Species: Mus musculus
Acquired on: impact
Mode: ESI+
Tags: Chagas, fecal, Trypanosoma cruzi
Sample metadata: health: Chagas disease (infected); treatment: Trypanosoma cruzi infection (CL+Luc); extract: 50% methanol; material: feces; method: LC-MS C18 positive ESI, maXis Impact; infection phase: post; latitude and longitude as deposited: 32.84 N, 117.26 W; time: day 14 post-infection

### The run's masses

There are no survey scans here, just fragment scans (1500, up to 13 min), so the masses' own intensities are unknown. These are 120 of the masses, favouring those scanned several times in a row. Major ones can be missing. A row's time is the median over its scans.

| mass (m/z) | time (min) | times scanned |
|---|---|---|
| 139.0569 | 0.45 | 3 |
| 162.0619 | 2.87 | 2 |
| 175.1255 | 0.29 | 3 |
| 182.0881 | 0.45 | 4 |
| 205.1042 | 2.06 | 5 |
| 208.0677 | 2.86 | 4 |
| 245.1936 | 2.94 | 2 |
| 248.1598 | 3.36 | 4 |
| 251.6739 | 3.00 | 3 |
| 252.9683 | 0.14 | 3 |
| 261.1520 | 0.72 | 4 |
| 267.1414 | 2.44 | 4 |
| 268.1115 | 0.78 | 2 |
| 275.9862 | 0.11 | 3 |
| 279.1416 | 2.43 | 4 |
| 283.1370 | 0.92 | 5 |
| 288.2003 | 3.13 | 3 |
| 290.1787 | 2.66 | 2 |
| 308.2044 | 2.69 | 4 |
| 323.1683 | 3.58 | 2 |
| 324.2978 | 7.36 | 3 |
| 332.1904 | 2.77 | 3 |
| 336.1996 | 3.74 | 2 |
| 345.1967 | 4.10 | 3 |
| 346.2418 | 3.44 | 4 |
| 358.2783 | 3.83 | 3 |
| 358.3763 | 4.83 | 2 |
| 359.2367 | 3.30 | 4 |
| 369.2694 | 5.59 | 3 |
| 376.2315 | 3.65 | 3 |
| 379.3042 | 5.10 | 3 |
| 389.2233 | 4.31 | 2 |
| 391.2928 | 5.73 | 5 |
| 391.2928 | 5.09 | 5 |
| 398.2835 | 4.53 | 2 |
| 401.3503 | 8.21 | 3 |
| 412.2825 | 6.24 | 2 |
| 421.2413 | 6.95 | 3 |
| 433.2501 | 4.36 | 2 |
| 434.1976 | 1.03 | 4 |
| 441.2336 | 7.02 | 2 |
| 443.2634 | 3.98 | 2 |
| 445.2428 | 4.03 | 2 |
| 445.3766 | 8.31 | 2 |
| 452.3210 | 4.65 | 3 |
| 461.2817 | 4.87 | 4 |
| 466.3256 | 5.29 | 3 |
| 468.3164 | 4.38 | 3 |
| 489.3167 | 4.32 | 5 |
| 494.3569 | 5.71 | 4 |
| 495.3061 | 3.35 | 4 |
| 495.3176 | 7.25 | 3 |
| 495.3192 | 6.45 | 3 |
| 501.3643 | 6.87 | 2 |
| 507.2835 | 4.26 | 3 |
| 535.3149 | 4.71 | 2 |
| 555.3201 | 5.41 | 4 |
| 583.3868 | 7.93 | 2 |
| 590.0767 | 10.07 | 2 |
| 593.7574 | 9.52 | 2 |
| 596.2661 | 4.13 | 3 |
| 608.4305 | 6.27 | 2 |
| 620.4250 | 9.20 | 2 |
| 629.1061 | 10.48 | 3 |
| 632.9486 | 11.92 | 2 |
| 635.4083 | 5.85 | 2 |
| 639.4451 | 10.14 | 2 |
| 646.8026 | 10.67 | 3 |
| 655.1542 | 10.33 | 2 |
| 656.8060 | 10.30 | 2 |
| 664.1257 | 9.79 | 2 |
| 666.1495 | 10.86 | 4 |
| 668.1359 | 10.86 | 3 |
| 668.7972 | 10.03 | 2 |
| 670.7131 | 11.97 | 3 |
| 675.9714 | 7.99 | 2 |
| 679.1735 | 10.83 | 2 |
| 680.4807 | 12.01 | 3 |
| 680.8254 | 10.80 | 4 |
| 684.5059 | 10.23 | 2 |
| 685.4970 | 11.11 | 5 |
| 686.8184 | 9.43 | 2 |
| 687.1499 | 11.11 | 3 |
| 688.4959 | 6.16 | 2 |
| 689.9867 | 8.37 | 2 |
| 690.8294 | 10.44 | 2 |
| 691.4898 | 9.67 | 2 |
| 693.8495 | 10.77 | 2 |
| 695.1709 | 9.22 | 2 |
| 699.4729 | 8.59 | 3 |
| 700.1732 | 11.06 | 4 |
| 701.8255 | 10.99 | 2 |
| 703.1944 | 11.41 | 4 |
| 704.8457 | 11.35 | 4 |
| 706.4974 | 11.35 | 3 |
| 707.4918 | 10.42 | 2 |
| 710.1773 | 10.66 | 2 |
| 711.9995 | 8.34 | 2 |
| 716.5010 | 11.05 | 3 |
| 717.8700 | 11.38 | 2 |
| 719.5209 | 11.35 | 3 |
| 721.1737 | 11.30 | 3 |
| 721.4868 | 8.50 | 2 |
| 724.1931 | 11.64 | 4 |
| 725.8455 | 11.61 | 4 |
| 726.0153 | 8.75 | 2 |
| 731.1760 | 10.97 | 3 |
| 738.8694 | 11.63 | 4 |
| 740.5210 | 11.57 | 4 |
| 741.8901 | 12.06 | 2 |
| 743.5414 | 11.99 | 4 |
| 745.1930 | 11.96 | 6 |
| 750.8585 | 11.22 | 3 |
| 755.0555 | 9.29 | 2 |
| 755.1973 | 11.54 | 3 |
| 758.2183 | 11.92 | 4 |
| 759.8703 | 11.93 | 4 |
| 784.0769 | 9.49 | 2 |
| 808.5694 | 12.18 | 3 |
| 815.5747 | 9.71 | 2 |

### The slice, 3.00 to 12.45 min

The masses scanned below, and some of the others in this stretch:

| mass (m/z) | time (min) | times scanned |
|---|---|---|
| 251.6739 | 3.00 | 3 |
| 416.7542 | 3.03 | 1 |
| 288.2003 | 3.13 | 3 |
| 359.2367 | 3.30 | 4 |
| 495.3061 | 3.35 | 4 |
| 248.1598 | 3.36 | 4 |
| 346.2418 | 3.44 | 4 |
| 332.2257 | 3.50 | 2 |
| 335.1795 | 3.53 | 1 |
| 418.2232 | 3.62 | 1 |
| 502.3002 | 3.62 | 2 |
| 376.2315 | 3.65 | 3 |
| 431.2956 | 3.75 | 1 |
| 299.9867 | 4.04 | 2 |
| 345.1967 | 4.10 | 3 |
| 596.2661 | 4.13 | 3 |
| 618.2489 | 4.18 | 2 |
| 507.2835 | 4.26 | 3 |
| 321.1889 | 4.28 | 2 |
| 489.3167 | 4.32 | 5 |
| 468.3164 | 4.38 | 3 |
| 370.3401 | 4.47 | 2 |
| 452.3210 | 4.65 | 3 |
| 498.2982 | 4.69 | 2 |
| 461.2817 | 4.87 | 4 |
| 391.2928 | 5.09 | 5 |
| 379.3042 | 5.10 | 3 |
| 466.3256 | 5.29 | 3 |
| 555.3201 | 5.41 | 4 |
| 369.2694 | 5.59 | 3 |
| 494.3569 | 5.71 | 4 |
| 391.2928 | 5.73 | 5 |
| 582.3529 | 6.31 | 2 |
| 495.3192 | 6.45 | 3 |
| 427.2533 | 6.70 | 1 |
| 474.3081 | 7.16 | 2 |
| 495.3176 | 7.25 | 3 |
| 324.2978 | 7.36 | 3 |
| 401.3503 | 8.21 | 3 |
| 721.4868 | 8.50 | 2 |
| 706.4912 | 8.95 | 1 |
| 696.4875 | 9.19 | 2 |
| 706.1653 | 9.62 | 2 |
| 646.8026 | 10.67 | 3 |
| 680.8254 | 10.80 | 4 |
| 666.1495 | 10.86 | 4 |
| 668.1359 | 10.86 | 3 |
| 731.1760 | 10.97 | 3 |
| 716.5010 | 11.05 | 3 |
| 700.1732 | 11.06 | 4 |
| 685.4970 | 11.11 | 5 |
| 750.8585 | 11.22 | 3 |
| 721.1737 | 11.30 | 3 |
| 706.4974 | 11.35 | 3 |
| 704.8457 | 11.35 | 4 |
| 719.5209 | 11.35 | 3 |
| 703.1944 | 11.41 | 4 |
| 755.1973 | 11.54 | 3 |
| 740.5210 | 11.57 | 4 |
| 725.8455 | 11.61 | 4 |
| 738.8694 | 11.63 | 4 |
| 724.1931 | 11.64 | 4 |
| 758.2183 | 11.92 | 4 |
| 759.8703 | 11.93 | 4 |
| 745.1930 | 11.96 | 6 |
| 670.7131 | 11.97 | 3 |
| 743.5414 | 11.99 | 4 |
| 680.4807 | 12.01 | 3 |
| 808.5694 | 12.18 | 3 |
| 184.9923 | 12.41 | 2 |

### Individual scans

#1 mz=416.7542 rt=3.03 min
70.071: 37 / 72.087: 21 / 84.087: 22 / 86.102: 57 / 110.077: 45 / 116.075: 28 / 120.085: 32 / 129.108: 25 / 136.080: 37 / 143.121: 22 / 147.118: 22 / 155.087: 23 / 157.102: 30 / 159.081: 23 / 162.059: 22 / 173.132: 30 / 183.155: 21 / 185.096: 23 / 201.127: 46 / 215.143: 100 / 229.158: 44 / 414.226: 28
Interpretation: Unassigned.

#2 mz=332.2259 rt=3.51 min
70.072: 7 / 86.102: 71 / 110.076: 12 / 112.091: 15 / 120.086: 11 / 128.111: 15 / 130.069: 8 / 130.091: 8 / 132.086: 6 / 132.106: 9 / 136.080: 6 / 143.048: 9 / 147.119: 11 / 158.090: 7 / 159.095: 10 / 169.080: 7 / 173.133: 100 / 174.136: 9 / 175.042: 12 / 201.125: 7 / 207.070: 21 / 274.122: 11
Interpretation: Tentative composition C20H30NO3+. The call may need more than this one scan. Some main peaks are unassigned, so the spectrum may be mixed.

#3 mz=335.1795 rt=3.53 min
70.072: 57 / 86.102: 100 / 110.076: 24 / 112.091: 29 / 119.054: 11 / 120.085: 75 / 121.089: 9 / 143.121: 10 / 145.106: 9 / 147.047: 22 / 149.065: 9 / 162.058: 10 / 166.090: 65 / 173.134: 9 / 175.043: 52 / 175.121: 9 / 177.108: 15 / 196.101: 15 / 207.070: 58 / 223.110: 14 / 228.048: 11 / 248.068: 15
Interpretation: No annotation.

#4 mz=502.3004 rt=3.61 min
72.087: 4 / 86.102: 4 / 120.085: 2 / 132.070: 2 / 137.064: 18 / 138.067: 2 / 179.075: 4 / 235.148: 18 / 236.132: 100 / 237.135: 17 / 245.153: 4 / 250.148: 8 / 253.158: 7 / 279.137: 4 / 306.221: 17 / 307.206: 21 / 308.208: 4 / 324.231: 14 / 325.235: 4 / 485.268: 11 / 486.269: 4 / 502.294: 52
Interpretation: Ranked ion formulas (unconfirmed): C29H44NO4S+ 0.22.

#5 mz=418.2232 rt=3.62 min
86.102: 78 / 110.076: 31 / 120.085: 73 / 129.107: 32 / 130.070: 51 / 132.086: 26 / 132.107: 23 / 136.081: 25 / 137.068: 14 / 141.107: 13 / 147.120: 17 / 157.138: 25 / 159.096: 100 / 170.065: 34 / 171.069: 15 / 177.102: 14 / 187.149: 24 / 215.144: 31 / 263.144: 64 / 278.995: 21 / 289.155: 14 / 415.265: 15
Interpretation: Losses from the precursor: C8H13NO5 to 215.144.

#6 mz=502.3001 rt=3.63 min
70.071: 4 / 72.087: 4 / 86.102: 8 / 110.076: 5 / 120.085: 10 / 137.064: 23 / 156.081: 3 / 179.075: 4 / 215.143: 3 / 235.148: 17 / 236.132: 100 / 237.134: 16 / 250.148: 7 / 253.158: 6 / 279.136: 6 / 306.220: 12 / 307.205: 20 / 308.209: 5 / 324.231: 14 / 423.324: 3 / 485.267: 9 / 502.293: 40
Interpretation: Ranked ion formulas (unconfirmed): C29H44NO4S+ 0.18.

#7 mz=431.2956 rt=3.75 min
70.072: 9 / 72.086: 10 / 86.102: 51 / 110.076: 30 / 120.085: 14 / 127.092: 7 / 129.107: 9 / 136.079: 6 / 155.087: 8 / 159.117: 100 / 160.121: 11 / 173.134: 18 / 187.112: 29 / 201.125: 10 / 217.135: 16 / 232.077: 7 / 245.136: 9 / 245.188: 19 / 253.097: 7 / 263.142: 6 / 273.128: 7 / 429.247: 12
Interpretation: No annotation.

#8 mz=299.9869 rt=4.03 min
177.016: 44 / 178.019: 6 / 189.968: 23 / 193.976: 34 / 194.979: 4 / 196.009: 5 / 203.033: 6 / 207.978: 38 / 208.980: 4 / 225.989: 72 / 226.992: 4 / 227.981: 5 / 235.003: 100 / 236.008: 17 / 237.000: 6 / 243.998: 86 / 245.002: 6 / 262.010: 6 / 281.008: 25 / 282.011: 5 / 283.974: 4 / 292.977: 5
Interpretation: Reads as metal adduct ion. Confidence 0.70.

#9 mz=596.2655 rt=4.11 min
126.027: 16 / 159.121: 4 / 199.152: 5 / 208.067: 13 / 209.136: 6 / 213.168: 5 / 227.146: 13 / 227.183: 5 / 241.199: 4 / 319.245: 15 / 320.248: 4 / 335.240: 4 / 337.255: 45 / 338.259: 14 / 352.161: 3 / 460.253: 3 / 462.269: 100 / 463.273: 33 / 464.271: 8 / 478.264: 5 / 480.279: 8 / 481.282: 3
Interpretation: Tentatively 3-Sulfocholyltaurine, CC(CCC(=O)NCCS(=O)(=O)O)C1CCC2C3C(O)CC4CC(OS(=O)(=O)O)CCC4(C)C3CC(O)C12C or a related isomer (C26H45NO10S2, [M+H]+). Confidence 0.53. Class: Steroids and steroid derivatives.
Assigned peaks:
- 159.121 = C9H19S+
- 199.152 = C12H23S+
- 209.136 = C13H21S+
- 213.168 = C13H25S+
Candidates for C26H45NO10S2 [M+H]+, with the chance of each:
- 3-Sulfocholyltaurine, CC(CCC(=O)NCCS(=O)(=O)O)C1CCC2C3C(O)CC4CC(OS(=O)(=O)O)CCC4(C)C3CC(O)C12C, p=40%
- CC(CCC(=O)NCCS(=O)(=O)O)C1CCC2C3C(OS(=O)(=O)O)CC4CC(O)CCC4(C)C3CC(O)C12C, p=13%
- CC(CCC(=O)NCCS(=O)(=O)O)C1CCC2C3C(OS(=O)(=O)O)C(O)C4CC(O)CCC4(C)C3CCC12C, p=6%
- something else, p=41%

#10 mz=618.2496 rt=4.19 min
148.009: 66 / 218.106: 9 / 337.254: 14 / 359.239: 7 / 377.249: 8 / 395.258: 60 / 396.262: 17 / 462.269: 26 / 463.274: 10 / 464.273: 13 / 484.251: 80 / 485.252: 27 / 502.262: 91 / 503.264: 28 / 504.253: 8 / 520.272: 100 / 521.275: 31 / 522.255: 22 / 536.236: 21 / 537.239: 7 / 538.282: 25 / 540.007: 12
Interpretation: Elutes with scan 9, and together they fit one molecule, C26H45NO10S2, as [M+H]+ there and [M+Na]+ here. Without that clue: Tentative composition C26H46NNaO10PS+.

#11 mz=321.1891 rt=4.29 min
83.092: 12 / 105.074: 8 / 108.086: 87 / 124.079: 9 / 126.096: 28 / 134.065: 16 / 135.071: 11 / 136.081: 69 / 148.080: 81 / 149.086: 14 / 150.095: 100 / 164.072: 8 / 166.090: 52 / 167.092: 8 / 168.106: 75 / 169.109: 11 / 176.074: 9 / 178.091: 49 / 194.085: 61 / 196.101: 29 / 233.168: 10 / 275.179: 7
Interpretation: Unknown.

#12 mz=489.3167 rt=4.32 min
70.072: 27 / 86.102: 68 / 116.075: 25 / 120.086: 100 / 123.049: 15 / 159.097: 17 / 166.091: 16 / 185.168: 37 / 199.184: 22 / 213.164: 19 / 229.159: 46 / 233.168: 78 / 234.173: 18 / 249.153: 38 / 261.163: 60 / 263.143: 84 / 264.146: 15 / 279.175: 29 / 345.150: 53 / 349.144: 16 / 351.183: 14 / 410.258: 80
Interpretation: Ranked ion formulas (unconfirmed): C28H45N2O3S+ 0.10.

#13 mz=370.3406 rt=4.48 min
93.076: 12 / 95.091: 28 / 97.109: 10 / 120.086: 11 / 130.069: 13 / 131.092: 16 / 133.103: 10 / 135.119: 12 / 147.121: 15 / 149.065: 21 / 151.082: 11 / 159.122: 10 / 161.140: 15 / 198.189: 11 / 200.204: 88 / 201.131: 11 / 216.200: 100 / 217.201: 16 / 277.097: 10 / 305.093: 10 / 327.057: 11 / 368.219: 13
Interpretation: No confident match or formula.

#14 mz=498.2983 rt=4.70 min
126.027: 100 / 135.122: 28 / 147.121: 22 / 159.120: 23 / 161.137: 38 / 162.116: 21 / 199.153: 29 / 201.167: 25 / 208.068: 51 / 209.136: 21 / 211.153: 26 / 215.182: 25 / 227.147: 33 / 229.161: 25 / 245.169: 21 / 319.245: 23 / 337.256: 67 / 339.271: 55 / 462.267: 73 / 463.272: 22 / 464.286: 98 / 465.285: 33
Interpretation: Unknown.

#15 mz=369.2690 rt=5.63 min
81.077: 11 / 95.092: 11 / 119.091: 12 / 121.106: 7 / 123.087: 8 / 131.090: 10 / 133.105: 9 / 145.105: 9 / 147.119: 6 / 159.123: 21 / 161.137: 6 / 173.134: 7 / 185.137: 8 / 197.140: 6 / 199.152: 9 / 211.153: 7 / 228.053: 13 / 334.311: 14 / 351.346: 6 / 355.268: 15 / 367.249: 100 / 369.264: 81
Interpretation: Tentative composition C21H37O5+. A better scan would help confirm this.

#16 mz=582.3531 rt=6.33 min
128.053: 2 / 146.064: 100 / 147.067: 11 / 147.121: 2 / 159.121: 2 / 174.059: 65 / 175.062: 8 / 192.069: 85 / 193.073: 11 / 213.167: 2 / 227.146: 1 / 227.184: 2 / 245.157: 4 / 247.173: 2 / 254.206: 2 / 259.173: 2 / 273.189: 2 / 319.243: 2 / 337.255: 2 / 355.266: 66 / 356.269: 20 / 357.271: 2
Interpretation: Tentative composition C30H50N3O6S+. The selected precursor is its M+2 isotope peak. Confidence 0.56.

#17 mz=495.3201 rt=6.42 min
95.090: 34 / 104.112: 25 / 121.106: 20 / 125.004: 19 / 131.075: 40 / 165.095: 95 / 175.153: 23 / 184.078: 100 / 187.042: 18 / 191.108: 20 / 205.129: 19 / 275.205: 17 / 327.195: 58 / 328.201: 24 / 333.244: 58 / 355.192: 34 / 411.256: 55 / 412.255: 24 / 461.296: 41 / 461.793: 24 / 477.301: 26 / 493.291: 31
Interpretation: Tentative composition C23H48N2O7P+. This ion alone may not settle the call. Confidence 0.76.
Assigned peaks:
- 184.078 = C12H10NO+
- 191.108 = C12H15O2+
- 327.195 = C14H32O6P+
- 333.244 = C21H33O3+
- 355.192 = C15H32O7P+

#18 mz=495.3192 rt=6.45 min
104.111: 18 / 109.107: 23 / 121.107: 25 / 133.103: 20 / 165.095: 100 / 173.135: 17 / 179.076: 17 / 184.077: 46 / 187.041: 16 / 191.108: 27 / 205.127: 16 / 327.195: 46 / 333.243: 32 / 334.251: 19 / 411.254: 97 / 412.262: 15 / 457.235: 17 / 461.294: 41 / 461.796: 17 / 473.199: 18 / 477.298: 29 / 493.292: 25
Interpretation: Unknown.

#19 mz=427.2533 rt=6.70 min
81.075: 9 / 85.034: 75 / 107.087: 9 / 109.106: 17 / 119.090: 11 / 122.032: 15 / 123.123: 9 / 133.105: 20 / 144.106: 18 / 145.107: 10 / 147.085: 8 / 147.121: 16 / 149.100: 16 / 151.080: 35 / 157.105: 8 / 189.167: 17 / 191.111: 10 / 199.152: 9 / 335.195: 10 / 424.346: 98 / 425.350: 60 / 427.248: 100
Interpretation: No annotation.

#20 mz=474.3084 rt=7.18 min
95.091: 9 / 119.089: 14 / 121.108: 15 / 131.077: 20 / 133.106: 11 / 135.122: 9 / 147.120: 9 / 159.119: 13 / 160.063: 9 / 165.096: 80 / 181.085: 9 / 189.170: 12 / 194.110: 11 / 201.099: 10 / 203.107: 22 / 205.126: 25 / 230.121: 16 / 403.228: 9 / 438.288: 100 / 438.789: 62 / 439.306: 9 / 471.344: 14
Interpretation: Losses from the precursor: 2 H2O to 438.288.

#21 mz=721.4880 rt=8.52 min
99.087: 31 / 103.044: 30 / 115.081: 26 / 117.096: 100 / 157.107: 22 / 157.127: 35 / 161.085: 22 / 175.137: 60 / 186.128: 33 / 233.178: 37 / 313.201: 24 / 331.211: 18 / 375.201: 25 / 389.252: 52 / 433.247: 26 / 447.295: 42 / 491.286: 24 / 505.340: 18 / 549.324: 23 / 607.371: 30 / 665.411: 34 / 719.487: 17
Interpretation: Tentative composition C39H70NaO10+. The call may need more than this one scan.

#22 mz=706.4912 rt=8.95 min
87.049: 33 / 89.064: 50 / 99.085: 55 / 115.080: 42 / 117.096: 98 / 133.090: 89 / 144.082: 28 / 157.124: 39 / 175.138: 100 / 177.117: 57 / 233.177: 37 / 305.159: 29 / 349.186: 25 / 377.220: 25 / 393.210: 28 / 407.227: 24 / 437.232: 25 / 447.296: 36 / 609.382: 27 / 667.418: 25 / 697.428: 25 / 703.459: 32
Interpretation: Unassigned.

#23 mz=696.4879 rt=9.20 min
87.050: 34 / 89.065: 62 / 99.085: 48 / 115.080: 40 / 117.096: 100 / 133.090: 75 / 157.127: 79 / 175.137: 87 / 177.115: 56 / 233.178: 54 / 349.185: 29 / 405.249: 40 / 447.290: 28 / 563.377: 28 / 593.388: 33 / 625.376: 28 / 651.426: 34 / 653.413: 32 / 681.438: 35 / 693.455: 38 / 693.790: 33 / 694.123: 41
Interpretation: Losses from the precursor: C2H7N to 651.426.

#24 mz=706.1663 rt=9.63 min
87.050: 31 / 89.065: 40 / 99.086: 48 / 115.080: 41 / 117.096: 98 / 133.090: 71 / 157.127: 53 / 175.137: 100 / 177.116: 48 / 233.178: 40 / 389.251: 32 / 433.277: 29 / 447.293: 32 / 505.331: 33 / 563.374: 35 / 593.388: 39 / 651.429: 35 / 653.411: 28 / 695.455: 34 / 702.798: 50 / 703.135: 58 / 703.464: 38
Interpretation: No annotation.

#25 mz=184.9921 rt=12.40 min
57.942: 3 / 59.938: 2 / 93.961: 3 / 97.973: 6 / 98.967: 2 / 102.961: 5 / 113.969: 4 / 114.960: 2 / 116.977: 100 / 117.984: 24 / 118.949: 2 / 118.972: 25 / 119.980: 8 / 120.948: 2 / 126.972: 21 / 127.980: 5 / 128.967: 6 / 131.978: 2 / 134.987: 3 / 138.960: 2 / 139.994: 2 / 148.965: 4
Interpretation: Reads as inorganic or metal-containing ion. Confidence 0.80.

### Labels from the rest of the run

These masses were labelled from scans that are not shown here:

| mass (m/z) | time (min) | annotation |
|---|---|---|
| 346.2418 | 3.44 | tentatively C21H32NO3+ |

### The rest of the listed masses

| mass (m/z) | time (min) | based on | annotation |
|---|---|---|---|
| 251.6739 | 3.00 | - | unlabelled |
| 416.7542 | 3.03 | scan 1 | unlabelled |
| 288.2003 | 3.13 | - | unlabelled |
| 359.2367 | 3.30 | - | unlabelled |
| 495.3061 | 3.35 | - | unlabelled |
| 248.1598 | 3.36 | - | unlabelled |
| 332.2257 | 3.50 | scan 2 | tentatively C20H30NO3+ (the spectrum may be mixed) |
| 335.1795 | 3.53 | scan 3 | unlabelled |
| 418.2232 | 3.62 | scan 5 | unlabelled |
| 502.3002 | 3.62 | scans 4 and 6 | unlabelled |
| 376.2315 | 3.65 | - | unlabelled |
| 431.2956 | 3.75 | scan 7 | unlabelled |
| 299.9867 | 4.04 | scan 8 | probably a metal adduct ion |
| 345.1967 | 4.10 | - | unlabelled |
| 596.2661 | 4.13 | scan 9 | tentatively 3-Sulfocholyltaurine or an isomer, C26H45NO10S2 [M+H]+ |
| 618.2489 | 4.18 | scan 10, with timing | tentatively C26H46NNaO10PS+, though it may just be [M+Na]+ of the molecule that gives 596.2661 (tentatively 3-Sulfocholyltaurine or an isomer) |
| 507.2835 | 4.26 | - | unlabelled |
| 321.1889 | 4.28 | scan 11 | unlabelled |
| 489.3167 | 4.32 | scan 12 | unlabelled |
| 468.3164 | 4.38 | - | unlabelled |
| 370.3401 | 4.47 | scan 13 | unlabelled |
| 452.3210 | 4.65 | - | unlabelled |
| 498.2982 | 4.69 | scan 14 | unlabelled |
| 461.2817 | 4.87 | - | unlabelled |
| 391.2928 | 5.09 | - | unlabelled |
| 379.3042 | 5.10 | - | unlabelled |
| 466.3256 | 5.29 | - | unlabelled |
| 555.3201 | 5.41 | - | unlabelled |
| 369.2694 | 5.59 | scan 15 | tentatively C21H37O5+ |
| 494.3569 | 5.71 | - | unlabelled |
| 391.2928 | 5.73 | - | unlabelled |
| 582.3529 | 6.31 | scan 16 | perhaps an isotope peak of C30H50N3O6S+ |
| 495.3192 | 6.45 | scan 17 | tentatively C23H48N2O7P+ |
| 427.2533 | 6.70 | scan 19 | unlabelled |
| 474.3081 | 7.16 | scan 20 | unlabelled |
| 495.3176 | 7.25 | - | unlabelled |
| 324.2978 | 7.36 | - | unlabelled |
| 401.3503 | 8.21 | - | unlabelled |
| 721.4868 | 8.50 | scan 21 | tentatively C39H70NaO10+ |
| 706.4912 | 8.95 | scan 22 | unlabelled |
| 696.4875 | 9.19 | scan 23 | unlabelled |
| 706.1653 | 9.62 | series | likely a PEG-type polymer or detergent, in a series 44.026 Da apart in neutral mass |
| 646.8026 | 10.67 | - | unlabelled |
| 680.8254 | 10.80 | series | likely a PEG-type polymer or detergent, in a series 44.026 Da apart in neutral mass |
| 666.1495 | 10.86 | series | likely a PEG-type polymer or detergent, in a series 44.026 Da apart in neutral mass |
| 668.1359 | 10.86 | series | likely a PEG-type polymer or detergent, in a series 44.026 Da apart in neutral mass |
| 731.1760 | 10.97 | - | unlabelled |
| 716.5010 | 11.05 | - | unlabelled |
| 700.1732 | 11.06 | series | likely a PEG-type polymer or detergent, in a series 44.026 Da apart in neutral mass |
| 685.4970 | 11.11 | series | likely a PEG-type polymer or detergent, in a series 44.026 Da apart in neutral mass |
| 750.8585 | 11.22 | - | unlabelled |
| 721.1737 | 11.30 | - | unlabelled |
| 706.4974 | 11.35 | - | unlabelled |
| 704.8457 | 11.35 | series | likely a PEG-type polymer or detergent, in a series 44.026 Da apart in neutral mass |
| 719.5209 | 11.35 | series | likely a PEG-type polymer or detergent, in a series 44.026 Da apart in neutral mass |
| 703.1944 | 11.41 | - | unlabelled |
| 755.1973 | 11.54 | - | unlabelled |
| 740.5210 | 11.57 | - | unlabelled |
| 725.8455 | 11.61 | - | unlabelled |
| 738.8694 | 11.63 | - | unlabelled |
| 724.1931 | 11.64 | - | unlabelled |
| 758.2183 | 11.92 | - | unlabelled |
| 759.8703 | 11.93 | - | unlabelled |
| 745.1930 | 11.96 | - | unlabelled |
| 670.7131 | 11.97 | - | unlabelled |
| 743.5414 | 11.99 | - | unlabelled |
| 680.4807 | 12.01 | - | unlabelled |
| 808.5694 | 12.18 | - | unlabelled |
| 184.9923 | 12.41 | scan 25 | probably an inorganic or metal-containing ion |